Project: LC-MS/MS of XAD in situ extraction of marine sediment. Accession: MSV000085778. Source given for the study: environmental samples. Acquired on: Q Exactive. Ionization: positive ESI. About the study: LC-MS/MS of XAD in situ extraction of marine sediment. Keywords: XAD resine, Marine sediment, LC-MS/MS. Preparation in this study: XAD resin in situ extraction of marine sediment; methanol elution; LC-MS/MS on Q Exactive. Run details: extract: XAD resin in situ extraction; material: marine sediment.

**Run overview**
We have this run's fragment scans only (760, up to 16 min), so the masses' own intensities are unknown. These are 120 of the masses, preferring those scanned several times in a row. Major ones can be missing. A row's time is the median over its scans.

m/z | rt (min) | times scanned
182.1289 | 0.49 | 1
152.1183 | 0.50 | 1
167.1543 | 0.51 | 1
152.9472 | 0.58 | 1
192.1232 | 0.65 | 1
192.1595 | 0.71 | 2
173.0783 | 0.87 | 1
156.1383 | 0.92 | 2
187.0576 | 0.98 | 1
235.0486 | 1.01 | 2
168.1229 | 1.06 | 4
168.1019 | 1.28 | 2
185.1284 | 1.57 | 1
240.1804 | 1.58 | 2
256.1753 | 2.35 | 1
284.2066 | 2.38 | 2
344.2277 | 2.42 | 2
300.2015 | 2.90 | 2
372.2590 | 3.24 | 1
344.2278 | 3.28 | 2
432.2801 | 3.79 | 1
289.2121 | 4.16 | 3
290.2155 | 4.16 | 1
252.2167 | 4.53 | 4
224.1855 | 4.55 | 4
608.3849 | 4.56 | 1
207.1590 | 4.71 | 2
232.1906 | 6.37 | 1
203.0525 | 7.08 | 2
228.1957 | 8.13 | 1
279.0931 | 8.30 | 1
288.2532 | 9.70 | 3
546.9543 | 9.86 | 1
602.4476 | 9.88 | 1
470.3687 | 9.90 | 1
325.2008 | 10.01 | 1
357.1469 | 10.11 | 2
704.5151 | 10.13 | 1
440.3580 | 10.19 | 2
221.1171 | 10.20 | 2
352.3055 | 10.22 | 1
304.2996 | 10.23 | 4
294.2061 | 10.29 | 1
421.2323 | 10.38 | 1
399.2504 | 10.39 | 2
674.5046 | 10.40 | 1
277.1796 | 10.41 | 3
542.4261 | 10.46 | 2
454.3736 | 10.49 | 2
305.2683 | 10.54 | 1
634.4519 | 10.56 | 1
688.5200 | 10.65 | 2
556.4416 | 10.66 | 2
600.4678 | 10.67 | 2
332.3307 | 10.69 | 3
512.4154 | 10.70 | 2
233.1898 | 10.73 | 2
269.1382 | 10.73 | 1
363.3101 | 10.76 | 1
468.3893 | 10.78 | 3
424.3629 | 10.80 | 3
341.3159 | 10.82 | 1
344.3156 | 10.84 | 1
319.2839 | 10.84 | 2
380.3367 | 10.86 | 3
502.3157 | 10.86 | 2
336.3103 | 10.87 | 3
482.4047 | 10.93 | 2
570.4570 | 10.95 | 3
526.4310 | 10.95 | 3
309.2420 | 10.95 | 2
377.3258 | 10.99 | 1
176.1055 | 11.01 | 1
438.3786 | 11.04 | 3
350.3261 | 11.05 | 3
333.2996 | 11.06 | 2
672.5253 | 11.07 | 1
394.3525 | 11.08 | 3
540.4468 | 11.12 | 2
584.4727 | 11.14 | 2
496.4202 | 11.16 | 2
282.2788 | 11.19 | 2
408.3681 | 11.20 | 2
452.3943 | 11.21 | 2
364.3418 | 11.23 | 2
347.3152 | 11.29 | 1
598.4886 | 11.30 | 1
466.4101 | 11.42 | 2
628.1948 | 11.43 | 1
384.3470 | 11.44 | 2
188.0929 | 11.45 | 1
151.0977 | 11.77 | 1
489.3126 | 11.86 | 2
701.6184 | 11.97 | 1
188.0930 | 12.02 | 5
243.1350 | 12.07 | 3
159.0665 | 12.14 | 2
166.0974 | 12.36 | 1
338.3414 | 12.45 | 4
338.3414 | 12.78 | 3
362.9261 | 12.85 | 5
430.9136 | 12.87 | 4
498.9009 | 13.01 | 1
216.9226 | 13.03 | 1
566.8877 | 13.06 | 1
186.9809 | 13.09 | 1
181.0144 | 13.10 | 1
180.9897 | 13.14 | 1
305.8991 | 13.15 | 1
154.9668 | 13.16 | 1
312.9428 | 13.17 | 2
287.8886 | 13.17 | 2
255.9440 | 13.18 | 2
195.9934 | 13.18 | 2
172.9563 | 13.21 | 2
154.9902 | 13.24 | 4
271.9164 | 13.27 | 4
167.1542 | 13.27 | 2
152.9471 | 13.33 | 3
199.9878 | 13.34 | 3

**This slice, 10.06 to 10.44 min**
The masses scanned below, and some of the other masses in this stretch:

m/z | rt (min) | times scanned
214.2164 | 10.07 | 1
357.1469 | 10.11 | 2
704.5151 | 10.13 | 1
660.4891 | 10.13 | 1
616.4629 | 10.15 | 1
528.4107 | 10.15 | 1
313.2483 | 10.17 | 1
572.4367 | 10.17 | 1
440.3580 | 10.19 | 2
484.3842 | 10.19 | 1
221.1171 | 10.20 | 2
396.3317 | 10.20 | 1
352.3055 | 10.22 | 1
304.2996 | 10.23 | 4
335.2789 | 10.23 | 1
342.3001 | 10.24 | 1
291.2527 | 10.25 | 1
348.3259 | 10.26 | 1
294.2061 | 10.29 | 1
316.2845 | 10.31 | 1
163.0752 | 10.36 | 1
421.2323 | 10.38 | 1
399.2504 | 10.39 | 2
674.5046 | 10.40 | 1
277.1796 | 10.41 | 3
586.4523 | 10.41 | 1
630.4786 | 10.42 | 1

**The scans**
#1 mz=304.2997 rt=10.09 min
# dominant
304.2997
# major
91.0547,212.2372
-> [M]+ of C21H38N: Benzododecinium, CCCCCCCCCCCC[N+](C)(C)Cc1ccccc1, or an isomer much like it.
Annotated peaks:
- 91.0547 = C7H7+
- 212.2372 = C14H30N+ (C7H8 lost)
- 304.2997 = precursor

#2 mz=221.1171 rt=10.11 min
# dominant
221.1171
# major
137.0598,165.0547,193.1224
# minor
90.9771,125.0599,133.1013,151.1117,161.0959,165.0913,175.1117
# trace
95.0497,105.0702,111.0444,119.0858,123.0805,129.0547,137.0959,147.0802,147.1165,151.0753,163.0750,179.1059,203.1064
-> The ion is C13H17O3+.
Annotated peaks:
- 95.0497 = C6H7O+ (C7H10O2 lost)
- 111.0444 = C6H7O2+ (C7H10O lost)
- 119.0858 = C9H11+ (C4H6O3 lost)
- 125.0599 = C7H9O2+ (C6H8O lost)
- 133.1013 = C10H13+ (C3H4O3 lost)
- 137.0598 = C8H9O2+ (C5H8O lost)
- 137.0959 = C9H13O+ (C4H4O2 lost)
- 147.1165 = C11H15+ (C2H2O3 lost)
- 151.0753 = C9H11O2+ (C4H6O lost)
- 151.1117 = C10H15O+ (C3H2O2 lost)
- 161.0959 = C11H13O+ (C2H4O2 lost)
- 163.0750 = C10H11O2+ (C3H6O lost)
- 165.0547 = C9H9O3+ (C4H8 lost)
- 165.0913 = C10H13O2+ (C3H4O lost)
- 175.1117 = C12H15O+ (CH2O2 lost)
- 193.1224 = C12H17O2+ (CO lost)
- 203.1064 = C13H15O2+ (H2O lost)
- 221.1171 = precursor

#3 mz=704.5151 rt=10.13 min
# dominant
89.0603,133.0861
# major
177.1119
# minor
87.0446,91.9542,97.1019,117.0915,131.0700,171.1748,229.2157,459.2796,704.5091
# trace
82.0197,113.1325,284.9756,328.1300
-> [M+NH4]+ of C34H70O13; a weak lead is CCCCCCCCCCOCCOCCOCCOCCOCCOCCOCCOCCOCCOCCOCCOCCO or something close to it. Class: Organooxygen compounds.
Annotated peaks:
- 87.0446 = C4H7O2+
- 89.0603 = C4H9O2+
- 97.1019 = C7H13+
- 117.0915 = C6H13O2+
- 131.0700 = C6H11O3+
- 133.0861 = C6H13O3+
- 171.1748 = C11H23O+
- 177.1119 = C8H17O4+

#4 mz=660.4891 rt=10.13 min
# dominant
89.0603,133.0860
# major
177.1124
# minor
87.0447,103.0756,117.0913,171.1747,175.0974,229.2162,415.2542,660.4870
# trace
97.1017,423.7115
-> [M+NH4]+ of C32H66O12; a weak lead is CCCCCCCCCCOCCOCCOCCOCCOCCOCCOCCOCCOCCOCCOCCO or something close to it.
Annotated peaks:
- 87.0447 = C4H7O2+
- 89.0603 = C4H9O2+
- 103.0756 = C5H11O2+
- 117.0913 = C6H13O2+
- 133.0860 = C6H13O3+
- 171.1747 = C11H23O+
- 175.0974 = C8H15O4+
- 177.1124 = C8H17O4+
- 229.2162 = C14H29O2+
- 415.2542 = C18H39O10+
- 660.4870 = precursor

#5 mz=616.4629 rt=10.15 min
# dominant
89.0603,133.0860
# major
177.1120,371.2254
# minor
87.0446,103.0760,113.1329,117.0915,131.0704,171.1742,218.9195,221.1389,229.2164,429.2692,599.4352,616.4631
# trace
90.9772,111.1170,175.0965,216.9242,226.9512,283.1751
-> [M+NH4]+ of C30H62O11; a weak lead is CCCCCCCCCCOCCOCCOCCOCCOCCOCCOCCOCCOCCOCCO or something close to it. Class: Organooxygen compounds.
Annotated peaks:
- 87.0446 = C4H7O2+
- 89.0603 = C4H9O2+
- 103.0760 = C5H11O2+
- 113.1329 = C8H17+
- 117.0915 = C6H13O2+
- 131.0704 = C6H11O3+
- 133.0860 = C6H13O3+
- 171.1742 = C11H23O+
- 177.1120 = C8H17O4+
- 221.1389 = C10H21O5+
- 229.2164 = C14H29O2+
- 616.4631 = precursor

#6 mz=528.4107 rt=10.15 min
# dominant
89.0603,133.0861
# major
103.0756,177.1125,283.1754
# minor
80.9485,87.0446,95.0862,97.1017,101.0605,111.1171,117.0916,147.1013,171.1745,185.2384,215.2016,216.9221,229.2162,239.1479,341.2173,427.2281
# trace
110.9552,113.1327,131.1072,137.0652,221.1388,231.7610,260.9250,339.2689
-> Likely formula C26H54O9 ([M+NH4]+, ion C26H58NO9+).
Chance of each structure for C26H54O9 [M+NH4]+:
- CCCCCCCCCCOCCOCCOCCOCCOCCOCCOCCOCCO: 0.38
- something else: 0.62
Annotated peaks:
- 87.0446 = C4H7O2+
- 89.0603 = C4H9O2+
- 95.0862 = C7H11+
- 97.1017 = C7H13+
- 101.0605 = C5H9O2+
- 103.0756 = C5H11O2+
- 111.1171 = C8H15+
- 117.0916 = C6H13O2+
- 133.0861 = C6H13O3+
- 147.1013 = C7H15O3+
- 171.1745 = C11H23O+
- 177.1125 = C8H17O4+
- 215.2016 = C13H27O2+
- 229.2162 = C14H29O2+
- 283.1754 = C12H27O7+
- 341.2173 = C15H33O8+ (C11H25NO lost)

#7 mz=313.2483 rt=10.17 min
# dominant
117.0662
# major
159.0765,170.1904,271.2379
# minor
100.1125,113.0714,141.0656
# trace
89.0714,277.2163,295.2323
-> Best ion formula, uncertain: C17H33N2O3+.
Annotated peaks:
- 100.1125 = C6H14N+
- 113.0714 = C5H9N2O+
- 117.0662 = C4H9N2O2+ (C13H24O lost)
- 141.0656 = C6H9N2O2+ (C11H24O lost)
- 159.0765 = C6H11N2O3+ (C11H22 lost)
- 170.1904 = C11H24N+ (C6H9NO3 lost)
- 271.2379 = C15H31N2O2+ (C2H2O lost)

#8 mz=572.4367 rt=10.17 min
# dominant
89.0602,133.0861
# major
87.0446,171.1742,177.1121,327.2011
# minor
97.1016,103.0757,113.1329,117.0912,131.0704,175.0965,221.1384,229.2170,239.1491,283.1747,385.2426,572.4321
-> Likely formula C28H58O10 ([M+NH4]+, ion C28H62NO10+). Class: Organooxygen compounds.
Chance of each structure for C28H58O10 [M+NH4]+:
- CCCCCCCCOCC(C)OCC(C)OCCOCCOCCOCCOCCOCCOCCO (in silico): 0.12
- CCCCCCCCCCOCCOCCOCCOCCOCCOCCOCCOCCOCCO: 0.06
- something else: 0.82
Annotated peaks:
- 87.0446 = C4H7O2+
- 89.0602 = C4H9O2+
- 97.1016 = C7H13+
- 103.0757 = C5H11O2+
- 113.1329 = C8H17+
- 117.0912 = C6H13O2+
- 131.0704 = C6H11O3+
- 133.0861 = C6H13O3+
- 171.1742 = C11H23O+
- 175.0965 = C8H15O4+
- 177.1121 = C8H17O4+
- 221.1384 = C10H21O5+
- 229.2170 = C14H29O2+
- 239.1491 = C10H23O6+
- 572.4321 = precursor

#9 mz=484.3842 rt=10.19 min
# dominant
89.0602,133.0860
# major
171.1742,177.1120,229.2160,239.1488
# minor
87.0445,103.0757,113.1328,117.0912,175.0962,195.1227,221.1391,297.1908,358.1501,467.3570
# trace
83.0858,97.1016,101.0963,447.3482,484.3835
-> [M+NH4]+ of C24H50O8; a weak lead is CCCCCCCCCCOCCOCCOCCOCCOCCOCCOCCO or something close to it.
Chance of each structure for C24H50O8 [M+NH4]+:
- CCCCCCCCCCOCCOCCOCCOCCOCCOCCOCCO: 0.16
- CCCCCCCCOCC(C)OCC(C)OCCOCCOCCOCCOCCO (in silico): 0.06
- something else: 0.78
Annotated peaks:
- 87.0445 = C4H7O2+
- 89.0602 = C4H9O2+
- 103.0757 = C5H11O2+
- 113.1328 = C8H17+
- 117.0912 = C6H13O2+
- 133.0860 = C6H13O3+
- 171.1742 = C11H23O+
- 175.0962 = C8H15O4+
- 177.1120 = C8H17O4+
- 195.1227 = C8H19O5+
- 221.1391 = C10H21O5+
- 229.2160 = C14H29O2+
- 239.1488 = C10H23O6+
- 297.1908 = C13H29O7+ (C11H25NO lost)
- 484.3835 = precursor

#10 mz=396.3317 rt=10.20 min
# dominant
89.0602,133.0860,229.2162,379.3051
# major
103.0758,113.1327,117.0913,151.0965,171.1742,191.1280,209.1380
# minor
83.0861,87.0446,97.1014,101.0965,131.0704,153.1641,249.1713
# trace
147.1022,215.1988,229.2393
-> Likely formula C20H42O6 ([M+NH4]+, ion C20H46NO6+).
Chance of each structure for C20H42O6 [M+NH4]+:
- 2-[2-[2-[2-(2-decoxyethoxy)ethoxy]ethoxy]ethoxy]ethanol, CCCCCCCCCCOCCOCCOCCOCCOCCO: 0.38
- CCCCCCCCCCC(O)COCCOCCOCCOCCO: 0.04
- something else: 0.58
Annotated peaks:
- 83.0861 = C6H11+
- 87.0446 = C4H7O2+
- 89.0602 = C4H9O2+
- 97.1014 = C7H13+
- 101.0965 = C6H13O+
- 103.0758 = C5H11O2+
- 113.1327 = C8H17+
- 117.0913 = C6H13O2+
- 131.0704 = C6H11O3+
- 133.0860 = C6H13O3+
- 151.0965 = C6H15O4+
- 153.1641 = C11H21+
- 171.1742 = C11H23O+
- 191.1280 = C9H19O4+
- 209.1380 = C9H21O5+ (C11H25NO lost)

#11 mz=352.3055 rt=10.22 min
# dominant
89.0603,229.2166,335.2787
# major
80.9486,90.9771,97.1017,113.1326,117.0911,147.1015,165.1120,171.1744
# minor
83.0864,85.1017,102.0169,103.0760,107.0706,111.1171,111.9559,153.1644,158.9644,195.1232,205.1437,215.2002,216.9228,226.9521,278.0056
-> Likely formula C18H38O5 ([M+NH4]+, ion C18H42NO5+).
Annotated peaks:
- 83.0864 = C6H11+
- 85.1017 = C6H13+
- 97.1017 = C7H13+
- 103.0760 = C5H11O2+
- 107.0706 = C4H11O3+
- 111.1171 = C8H15+
- 113.1326 = C8H17+
- 117.0911 = C6H13O2+
- 147.1015 = C7H15O3+
- 153.1644 = C11H21+
- 165.1120 = C7H17O4+ (C11H25NO lost)
- 171.1744 = C11H23O+
- 195.1232 = C8H19O5+ (C10H23N lost)

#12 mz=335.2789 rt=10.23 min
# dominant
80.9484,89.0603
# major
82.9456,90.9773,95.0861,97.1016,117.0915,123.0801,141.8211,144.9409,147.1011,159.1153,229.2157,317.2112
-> Elutes with scan 11, and the two masses fit one molecule, C18H38O5, as [M+NH4]+ there and [M+H]+ here. The ion is then C18H39O5+.

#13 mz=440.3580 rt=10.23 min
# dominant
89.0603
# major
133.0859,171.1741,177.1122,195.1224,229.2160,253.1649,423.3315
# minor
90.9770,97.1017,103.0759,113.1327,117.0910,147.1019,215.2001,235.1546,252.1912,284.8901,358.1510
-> Likely formula C22H46O7 ([M+NH4]+, ion C22H50NO7+).
Chance of each structure for C22H46O7 [M+NH4]+:
- CCCCCCCCOCC(C)OCC(C)OCCOCCOCCOCCO (in silico): 0.17
- something else: 0.83
Annotated peaks:
- 89.0603 = C4H9O2+
- 97.1017 = C7H13+
- 103.0759 = C5H11O2+
- 113.1327 = C8H17+
- 117.0910 = C6H13O2+
- 133.0859 = C6H13O3+
- 147.1019 = C7H15O3+
- 171.1741 = C11H23O+
- 177.1122 = C8H17O4+
- 195.1224 = C8H19O5+
- 229.2160 = C14H29O2+
- 235.1546 = C11H23O5+
- 253.1649 = C11H25O6+ (C11H25NO lost)

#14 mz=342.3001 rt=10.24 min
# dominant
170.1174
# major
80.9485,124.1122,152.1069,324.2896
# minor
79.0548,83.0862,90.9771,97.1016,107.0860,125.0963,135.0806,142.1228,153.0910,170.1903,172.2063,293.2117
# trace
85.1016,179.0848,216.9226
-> Likely formula C20H39NO3 ([M+H]+, ion C20H40NO3+).
Chance of each structure for C20H39NO3 [M+H]+:
- CCCCCCCCCCCNC(=O)CCCCCCCC(=O)O (in silico): 0.19
- something else: 0.81
Annotated peaks:
- 79.0548 = C6H7+
- 83.0862 = C6H11+
- 97.1016 = C7H13+
- 107.0860 = C8H11+
- 124.1122 = C8H14N+
- 125.0963 = C8H13O+
- 135.0806 = C9H11O+
- 142.1228 = C8H16NO+
- 152.1069 = C9H14NO+
- 153.0910 = C9H13O2+
- 170.1174 = C9H16NO2+ (C11H24O lost)
- 170.1903 = C11H24N+ (C9H16O3 lost)
- 172.2063 = C11H26N+ (C9H14O3 lost)

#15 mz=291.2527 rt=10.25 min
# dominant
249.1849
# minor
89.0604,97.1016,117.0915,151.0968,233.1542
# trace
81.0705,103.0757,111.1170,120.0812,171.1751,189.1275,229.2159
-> The ion is C16H35O4+. A better scan would help confirm this. Much of the strong signal is not assigned to this ion.

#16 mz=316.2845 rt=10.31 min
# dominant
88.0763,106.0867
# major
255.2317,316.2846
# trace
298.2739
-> Likely N,N-bis(2-hydroxyethyl)tetradecanamide, CCCCCCCCCCCCCC(=O)N(CCO)CCO or a close isomer (C18H37NO3, [M+H]+).
Annotated peaks:
- 88.0763 = C4H10NO+
- 106.0867 = C4H12NO2+
- 255.2317 = C16H31O2+ (C2H7NO lost)
- 316.2846 = precursor

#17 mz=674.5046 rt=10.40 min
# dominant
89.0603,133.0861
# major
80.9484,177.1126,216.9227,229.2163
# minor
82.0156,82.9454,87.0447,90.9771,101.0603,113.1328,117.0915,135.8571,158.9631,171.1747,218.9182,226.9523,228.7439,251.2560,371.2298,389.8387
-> Best ion formula, uncertain: C33H72NO12+.
Annotated peaks:
- 87.0447 = C4H7O2+
- 89.0603 = C4H9O2+
- 101.0603 = C5H9O2+
- 113.1328 = C8H17+
- 117.0915 = C6H13O2+
- 133.0861 = C6H13O3+
- 171.1747 = C11H23O+
- 177.1126 = C8H17O4+
- 229.2163 = C14H29O2+
- 371.2298 = C16H35O9+

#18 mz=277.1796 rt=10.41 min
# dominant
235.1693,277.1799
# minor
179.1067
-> Likely formula C17H24O3 ([M+H]+, ion C17H25O3+).
Chance of each structure for C17H24O3 [M+H]+:
- (3,6-ditert-butyl-2-formylphenyl) acetate, CC(=O)Oc1c(C(C)(C)C)ccc(C(C)(C)C)c1C=O: 0.09
- (2,6-ditert-butyl-4-formylphenyl) acetate, CC(=O)Oc1c(C(C)(C)C)cc(C=O)cc1C(C)(C)C: 0.04
- CC(=O)OC=C1C=C(C(C)(C)C)C(=O)C(C(C)(C)C)=C1: 0.03
- something else: 0.84
Annotated peaks:
- 179.1067 = C11H15O2+ (C6H10O lost)
- 235.1693 = C15H23O2+ (C2H2O lost)
- 277.1799 = precursor

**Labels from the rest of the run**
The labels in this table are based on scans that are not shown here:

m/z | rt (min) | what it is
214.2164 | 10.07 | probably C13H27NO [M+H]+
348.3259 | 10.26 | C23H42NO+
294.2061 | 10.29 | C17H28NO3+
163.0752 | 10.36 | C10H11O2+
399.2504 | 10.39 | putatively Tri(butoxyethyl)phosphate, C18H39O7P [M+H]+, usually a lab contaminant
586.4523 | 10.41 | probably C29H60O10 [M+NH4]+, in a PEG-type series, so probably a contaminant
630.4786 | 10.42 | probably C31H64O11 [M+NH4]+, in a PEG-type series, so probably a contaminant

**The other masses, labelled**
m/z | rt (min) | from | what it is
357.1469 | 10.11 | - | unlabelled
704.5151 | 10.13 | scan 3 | tentatively CCCCCCCCCCOCCOCCOCCOCCOCCOCCOCCOCCOCCOCCOCCOCCO or an isomer, C34H70O13 [M+NH4]+, usually a lab contaminant
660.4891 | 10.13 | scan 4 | tentatively CCCCCCCCCCOCCOCCOCCOCCOCCOCCOCCOCCOCCOCCOCCO or an isomer, C32H66O12 [M+NH4]+, usually a lab contaminant
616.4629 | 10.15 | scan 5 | tentatively CCCCCCCCCCOCCOCCOCCOCCOCCOCCOCCOCCOCCOCCO or an isomer, C30H62O11 [M+NH4]+, usually a lab contaminant
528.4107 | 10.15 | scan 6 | probably C26H54O9 [M+NH4]+, in a PEG-type series, so probably a contaminant
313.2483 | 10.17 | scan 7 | tentatively C17H33N2O3+
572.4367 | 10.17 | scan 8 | probably C28H58O10 [M+NH4]+, in a PEG-type series, so probably a contaminant
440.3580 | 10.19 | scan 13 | probably C22H46O7 [M+NH4]+, in a PEG-type series, so probably a contaminant
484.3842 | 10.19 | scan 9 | tentatively CCCCCCCCCCOCCOCCOCCOCCOCCOCCOCCO or an isomer, C24H50O8 [M+NH4]+, usually a lab contaminant
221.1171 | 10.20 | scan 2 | C13H17O3+
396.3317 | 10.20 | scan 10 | probably C20H42O6 [M+NH4]+, in a PEG-type series, so probably a contaminant
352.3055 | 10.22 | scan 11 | probably C18H38O5 [M+NH4]+, in a PEG-type series, so probably a contaminant
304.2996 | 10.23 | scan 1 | Benzododecinium or an isomer, C21H38N [M]+, usually a lab contaminant
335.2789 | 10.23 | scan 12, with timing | probably [M+H]+ of the molecule that gives 352.3055 (C18H38O5), in a PEG-type series, so probably a contaminant
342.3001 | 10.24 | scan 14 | probably C20H39NO3 [M+H]+
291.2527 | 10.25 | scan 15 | probably C16H35O4+ (the spectrum may be mixed)
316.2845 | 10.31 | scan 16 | likely N,N-bis(2-hydroxyethyl)tetradecanamide or an isomer, C18H37NO3 [M+H]+, usually a lab contaminant
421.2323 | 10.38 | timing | probably [M+Na]+ of the molecule that gives 399.2504 (putatively Tri(butoxyethyl)phosphate), usually a lab contaminant
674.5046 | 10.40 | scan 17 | tentatively C33H72NO12+, in a PEG-type series, so probably a contaminant
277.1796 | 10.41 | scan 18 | probably C17H24O3 [M+H]+

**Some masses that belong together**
- At 10.22 min, 2 masses probably come from one molecule, C18H38O5, in a PEG-type series, so probably a contaminant: 352.3055 [M+NH4]+ and 335.2789 [M+H]+.
- At 10.39 min, 2 masses probably come from one molecule, putatively Tri(butoxyethyl)phosphate (C18H39O7P), usually a lab contaminant: 399.2504 [M+H]+ and 421.2323 [M+Na]+.